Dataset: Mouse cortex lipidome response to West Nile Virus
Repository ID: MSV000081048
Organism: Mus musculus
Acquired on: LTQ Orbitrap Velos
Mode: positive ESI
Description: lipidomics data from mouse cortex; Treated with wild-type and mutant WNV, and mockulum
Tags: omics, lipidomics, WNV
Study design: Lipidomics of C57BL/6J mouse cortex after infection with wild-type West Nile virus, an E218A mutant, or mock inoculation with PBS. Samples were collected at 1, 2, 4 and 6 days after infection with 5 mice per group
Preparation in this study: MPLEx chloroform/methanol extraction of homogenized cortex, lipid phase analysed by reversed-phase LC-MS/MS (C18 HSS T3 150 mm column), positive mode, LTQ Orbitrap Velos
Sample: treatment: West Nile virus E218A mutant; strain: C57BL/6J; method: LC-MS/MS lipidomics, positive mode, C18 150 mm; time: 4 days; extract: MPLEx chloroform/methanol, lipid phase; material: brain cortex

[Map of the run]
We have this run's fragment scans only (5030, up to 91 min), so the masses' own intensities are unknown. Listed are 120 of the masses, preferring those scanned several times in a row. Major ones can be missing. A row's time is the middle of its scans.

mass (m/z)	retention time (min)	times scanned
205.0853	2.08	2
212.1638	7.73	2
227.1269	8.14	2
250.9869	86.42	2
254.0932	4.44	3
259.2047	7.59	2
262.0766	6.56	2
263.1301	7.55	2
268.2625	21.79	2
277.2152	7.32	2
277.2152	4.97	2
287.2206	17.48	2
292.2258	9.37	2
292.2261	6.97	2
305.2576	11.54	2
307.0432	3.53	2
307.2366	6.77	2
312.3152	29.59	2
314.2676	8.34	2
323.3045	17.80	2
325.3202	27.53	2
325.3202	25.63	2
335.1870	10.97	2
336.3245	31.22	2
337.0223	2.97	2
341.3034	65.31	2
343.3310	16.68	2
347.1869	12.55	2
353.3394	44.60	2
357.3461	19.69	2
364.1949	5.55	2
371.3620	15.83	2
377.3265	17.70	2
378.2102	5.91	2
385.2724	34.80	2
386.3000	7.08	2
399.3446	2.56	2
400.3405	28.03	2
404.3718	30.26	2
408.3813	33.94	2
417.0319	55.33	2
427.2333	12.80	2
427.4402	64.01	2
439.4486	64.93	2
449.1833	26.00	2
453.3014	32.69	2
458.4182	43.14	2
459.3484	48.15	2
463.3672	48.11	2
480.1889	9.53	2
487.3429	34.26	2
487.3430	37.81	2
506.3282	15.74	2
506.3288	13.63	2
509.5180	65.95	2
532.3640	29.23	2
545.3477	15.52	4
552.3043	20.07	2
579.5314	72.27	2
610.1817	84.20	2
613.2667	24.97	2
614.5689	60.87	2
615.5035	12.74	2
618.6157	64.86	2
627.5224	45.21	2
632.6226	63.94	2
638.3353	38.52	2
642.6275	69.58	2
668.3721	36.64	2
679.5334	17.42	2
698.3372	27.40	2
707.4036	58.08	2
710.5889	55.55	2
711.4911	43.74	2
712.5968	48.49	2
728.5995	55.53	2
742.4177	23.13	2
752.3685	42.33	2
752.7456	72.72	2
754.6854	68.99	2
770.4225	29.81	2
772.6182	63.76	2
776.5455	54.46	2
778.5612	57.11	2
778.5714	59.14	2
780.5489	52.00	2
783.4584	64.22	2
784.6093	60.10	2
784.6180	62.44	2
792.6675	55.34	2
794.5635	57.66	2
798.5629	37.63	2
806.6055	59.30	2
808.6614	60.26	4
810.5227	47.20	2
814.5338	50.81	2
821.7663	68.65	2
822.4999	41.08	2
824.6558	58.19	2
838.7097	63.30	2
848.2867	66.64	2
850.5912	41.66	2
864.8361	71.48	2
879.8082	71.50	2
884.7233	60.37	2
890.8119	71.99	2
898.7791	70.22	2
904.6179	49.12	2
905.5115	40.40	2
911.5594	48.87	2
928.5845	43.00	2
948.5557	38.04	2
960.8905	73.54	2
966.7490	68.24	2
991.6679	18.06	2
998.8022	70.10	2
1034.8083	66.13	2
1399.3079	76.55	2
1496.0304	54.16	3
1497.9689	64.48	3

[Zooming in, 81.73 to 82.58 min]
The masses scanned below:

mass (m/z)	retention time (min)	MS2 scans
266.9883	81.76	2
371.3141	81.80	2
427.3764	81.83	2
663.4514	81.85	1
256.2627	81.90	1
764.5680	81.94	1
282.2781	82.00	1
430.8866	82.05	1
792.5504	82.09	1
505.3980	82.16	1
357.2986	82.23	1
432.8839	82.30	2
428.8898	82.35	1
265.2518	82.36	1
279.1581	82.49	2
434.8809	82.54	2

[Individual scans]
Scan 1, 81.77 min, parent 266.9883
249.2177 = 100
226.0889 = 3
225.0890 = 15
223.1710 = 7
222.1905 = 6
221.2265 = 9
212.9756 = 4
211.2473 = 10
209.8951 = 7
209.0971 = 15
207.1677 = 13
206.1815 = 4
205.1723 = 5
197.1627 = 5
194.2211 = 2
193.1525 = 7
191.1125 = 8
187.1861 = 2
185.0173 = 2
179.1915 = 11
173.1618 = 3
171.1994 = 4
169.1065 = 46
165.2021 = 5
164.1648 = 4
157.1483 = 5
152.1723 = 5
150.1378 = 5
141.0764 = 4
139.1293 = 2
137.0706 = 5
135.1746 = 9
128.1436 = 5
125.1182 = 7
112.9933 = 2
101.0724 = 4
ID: Likely inorganic or metal-containing ion. A better scan would help confirm this.

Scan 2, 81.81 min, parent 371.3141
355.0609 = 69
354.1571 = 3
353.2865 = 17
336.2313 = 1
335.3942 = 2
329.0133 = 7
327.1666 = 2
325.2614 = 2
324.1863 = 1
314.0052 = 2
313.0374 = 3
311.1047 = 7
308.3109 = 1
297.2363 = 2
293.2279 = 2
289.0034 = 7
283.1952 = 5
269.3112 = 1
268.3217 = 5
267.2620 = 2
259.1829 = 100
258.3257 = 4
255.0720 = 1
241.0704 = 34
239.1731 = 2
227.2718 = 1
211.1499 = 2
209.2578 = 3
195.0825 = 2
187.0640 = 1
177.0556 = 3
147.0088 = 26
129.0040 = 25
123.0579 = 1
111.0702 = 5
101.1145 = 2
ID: Composition C22H43O4+; not identified further. A better scan would help confirm this. Much of the strong signal is not assigned to this ion.

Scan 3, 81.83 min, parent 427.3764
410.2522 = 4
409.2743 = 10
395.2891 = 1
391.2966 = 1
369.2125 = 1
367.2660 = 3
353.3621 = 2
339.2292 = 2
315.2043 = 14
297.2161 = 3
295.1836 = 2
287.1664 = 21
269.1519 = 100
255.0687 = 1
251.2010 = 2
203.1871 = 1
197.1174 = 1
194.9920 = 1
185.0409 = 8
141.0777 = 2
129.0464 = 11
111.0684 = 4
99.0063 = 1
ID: Composition C26H51O4+; not identified further. A better scan would help confirm this. Much of the strong signal is not assigned to this ion.

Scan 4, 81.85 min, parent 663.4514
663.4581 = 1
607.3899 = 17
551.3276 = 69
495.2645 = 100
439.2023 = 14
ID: [M+H]+ of C42H63O4P, probably Tris(2,4-di-tert-butylphenyl)phosphate, CC(C)(C)c1ccc(OP(=O)(Oc2ccc(C(C)(C)C)cc2C(C)(C)C)Oc2ccc(C(C)(C)C)cc2C(C)(C)C)c(C(C)(C)C)c1.
Chance of each structure for C42H63O4P [M+H]+:
80% Tris(2,4-di-tert-butylphenyl)phosphate, CC(C)(C)c1ccc(OP(=O)(Oc2ccc(C(C)(C)C)cc2C(C)(C)C)Oc2ccc(C(C)(C)C)cc2C(C)(C)C)c(C(C)(C)C)c1
4% tris(3,5-ditert-butylphenyl) phosphate, CC(C)(C)c1cc(OP(=O)(Oc2cc(C(C)(C)C)cc(C(C)(C)C)c2)Oc2cc(C(C)(C)C)cc(C(C)(C)C)c2)cc(C(C)(C)C)c1
16% something else
Peak assignments:
m/z 663.4581 C42H64O4P+ (precursor)
m/z 607.3899 C38H56O4P+ (loss of C4H8)
m/z 551.3276 C34H48O4P+
m/z 495.2645 C30H40O4P+
m/z 439.2023 C26H32O4P+

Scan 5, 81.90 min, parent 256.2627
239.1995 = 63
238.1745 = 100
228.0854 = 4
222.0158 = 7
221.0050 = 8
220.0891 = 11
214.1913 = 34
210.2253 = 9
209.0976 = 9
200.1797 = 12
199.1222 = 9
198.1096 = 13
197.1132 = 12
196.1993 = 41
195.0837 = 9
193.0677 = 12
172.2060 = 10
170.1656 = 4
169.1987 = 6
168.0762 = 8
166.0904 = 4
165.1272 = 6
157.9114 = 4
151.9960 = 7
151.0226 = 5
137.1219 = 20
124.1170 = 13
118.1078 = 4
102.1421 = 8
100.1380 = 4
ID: Ion formula probably C16H34NO+. A better scan would help confirm this.

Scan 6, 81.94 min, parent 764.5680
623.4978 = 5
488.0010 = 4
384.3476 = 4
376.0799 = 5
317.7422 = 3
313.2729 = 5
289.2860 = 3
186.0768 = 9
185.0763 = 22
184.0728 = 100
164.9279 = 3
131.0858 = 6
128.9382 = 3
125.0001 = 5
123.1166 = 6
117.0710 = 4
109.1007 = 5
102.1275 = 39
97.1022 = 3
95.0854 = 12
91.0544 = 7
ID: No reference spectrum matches. No confident formula. Small ions: 131.0858 C10H11+, 123.1166 C9H15+, 109.1007 C8H13+, 102.1275 C6H16N+, 95.0854 C7H11+, 91.0544 C7H7+.

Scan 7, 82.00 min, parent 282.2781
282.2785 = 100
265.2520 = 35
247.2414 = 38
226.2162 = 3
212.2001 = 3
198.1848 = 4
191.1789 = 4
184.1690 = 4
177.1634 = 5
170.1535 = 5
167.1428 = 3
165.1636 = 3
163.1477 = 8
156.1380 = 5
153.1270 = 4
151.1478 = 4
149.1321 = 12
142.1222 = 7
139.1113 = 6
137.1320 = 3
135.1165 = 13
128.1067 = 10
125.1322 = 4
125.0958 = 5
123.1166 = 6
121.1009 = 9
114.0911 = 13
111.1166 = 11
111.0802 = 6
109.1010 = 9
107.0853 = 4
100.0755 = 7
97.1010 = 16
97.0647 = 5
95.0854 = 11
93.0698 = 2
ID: Tentatively the lipid FA 18:1 amide (C18H35NO, [M+H]+).
Peak assignments:
m/z 282.2785 C18H36NO+ (precursor)
m/z 265.2520 C18H33O+ (loss of NH3)
m/z 247.2414 C18H31+ (loss of H2O + NH3)
m/z 226.2162 C14H28NO+ (loss of C4H8)
m/z 212.2001 C13H26NO+ (loss of C5H10)
m/z 198.1848 C12H24NO+ (loss of C6H12)
m/z 184.1690 C11H22NO+ (loss of C7H14)
m/z 170.1535 C10H20NO+
m/z 167.1428 C11H19O+
m/z 165.1636 C12H21+
m/z 156.1380 C9H18NO+
m/z 153.1270 C10H17O+
m/z 151.1478 C11H19+
m/z 149.1321 C11H17+
m/z 142.1222 C8H16NO+
m/z 139.1113 C9H15O+
m/z 137.1320 C10H17+
m/z 135.1165 C10H15+
m/z 128.1067 C7H14NO+
m/z 125.1322 C9H17+
m/z 125.0958 C8H13O+
m/z 123.1166 C9H15+
m/z 121.1009 C9H13+
m/z 114.0911 C6H12NO+
m/z 111.1166 C8H15+
m/z 111.0802 C7H11O+
m/z 109.1010 C8H13+
m/z 107.0853 C8H11+
m/z 100.0755 C5H10NO+
m/z 97.1010 C7H13+
m/z 97.0647 C6H9O+
m/z 95.0854 C7H11+
m/z 93.0698 C7H9+

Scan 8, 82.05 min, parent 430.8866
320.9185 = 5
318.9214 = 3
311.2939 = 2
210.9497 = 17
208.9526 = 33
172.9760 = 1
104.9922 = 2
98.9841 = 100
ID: Likely inorganic or metal-containing ion.

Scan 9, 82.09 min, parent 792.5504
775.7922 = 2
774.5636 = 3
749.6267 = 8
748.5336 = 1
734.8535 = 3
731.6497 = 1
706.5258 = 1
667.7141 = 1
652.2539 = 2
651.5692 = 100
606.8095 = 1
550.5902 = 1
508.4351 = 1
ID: Ion formula probably C45H79NO8P+.
Peak assignments:
m/z 651.5692 C44H75O3+

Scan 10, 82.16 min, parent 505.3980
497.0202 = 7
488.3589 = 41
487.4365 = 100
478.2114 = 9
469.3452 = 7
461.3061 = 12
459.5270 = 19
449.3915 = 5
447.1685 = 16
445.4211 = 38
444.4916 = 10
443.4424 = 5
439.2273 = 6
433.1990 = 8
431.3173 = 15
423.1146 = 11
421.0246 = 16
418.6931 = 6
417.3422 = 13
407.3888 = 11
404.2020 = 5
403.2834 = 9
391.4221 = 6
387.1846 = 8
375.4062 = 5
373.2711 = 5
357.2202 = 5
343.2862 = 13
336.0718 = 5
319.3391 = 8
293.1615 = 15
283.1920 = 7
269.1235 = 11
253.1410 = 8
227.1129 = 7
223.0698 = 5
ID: Ion formula probably C30H53N2O4+. A better scan would help confirm this.

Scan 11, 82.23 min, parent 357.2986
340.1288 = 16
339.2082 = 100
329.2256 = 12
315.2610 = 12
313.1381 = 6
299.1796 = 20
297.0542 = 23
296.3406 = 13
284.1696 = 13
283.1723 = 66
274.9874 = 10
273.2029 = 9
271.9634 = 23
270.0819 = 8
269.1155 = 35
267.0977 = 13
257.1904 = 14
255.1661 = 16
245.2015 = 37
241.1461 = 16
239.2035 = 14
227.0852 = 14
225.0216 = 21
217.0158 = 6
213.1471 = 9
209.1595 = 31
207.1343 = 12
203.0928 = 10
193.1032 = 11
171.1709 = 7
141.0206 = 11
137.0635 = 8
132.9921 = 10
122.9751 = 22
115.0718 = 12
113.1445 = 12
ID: Ion formula probably C21H41O4+. A better scan would help confirm this. Much of the strong signal is not assigned to this ion.

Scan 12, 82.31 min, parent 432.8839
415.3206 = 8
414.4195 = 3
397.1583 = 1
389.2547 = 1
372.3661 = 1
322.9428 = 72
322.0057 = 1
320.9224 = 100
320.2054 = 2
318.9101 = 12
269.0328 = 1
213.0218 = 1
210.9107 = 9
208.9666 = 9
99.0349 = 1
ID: Likely inorganic or metal-containing ion. A better scan would help confirm this.

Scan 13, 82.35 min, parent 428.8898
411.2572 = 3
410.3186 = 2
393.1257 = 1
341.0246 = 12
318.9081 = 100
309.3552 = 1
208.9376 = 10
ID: Likely inorganic or metal-containing ion.

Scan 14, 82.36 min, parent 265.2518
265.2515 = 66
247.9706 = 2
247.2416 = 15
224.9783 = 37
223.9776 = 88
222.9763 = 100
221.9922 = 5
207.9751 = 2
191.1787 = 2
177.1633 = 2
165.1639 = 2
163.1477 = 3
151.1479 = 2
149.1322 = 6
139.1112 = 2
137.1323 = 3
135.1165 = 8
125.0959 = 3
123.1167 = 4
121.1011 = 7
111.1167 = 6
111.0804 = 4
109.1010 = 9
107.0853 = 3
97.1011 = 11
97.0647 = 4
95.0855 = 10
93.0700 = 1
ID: Composition C18H33O+; not identified further. Much of the strong signal is not assigned to this ion.

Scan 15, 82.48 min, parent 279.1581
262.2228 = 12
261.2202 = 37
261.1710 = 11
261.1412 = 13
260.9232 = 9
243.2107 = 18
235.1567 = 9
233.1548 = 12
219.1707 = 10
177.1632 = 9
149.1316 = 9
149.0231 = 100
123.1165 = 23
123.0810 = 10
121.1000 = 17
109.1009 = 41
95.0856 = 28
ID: Likely formula C16H22O4 ([M+H]+, ion C16H23O4+). Likely class: Benzene and substituted derivatives. A better scan would help confirm this.
Peak assignments:
m/z 177.1632 C13H21+
m/z 149.1316 C11H17+
m/z 149.0231 C8H5O3+
m/z 123.1165 C9H15+
m/z 123.0810 C8H11O+
m/z 121.1000 C9H13+
m/z 109.1009 C8H13+
m/z 95.0856 C7H11+

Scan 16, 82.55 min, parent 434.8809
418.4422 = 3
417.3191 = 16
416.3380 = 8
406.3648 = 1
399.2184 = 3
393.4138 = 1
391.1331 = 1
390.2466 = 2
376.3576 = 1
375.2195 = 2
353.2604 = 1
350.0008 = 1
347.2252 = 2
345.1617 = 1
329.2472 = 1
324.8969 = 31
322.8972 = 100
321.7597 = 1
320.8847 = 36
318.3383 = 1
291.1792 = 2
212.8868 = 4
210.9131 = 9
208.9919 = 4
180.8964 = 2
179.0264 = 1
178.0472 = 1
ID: Likely inorganic or metal-containing ion. A better scan would help confirm this.

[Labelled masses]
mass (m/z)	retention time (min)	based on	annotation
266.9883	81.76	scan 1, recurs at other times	probably an inorganic or metal-containing ion (perhaps background, or a peak's tail)
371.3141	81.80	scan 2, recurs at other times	probably C22H43O4+ (the spectrum may be mixed) (perhaps background, or a peak's tail)
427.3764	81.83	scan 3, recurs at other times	probably C26H51O4+ (the spectrum may be mixed) (perhaps background, or a peak's tail)
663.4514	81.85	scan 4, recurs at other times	likely Tris(2,4-di-tert-butylphenyl)phosphate, C42H63O4P [M+H]+, usually a lab contaminant (perhaps background, or a peak's tail)
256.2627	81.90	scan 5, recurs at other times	tentatively C16H34NO+ (perhaps background, or a peak's tail)
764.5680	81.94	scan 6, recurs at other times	unassigned (perhaps background, or a peak's tail)
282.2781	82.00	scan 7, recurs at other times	tentatively FA 18:1 amide, C18H35NO [M+H]+, usually a lab contaminant (perhaps background, or a peak's tail)
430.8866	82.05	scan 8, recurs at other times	probably an inorganic or metal-containing ion (perhaps background, or a peak's tail)
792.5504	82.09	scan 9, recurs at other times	tentatively C45H79NO8P+ (perhaps background, or a peak's tail)
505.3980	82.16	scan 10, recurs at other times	tentatively C30H53N2O4+ (perhaps background, or a peak's tail)
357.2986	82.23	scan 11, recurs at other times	tentatively C21H41O4+ (the spectrum may be mixed) (perhaps background, or a peak's tail)
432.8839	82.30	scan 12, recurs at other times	probably an inorganic or metal-containing ion (perhaps background, or a peak's tail)
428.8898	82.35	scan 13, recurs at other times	probably an inorganic or metal-containing ion (perhaps background, or a peak's tail)
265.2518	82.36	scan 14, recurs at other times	probably C18H33O+ (the spectrum may be mixed) (perhaps background, or a peak's tail)
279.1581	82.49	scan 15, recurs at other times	probably C16H22O4 [M+H]+ (perhaps background, or a peak's tail)
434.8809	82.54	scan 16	probably an inorganic or metal-containing ion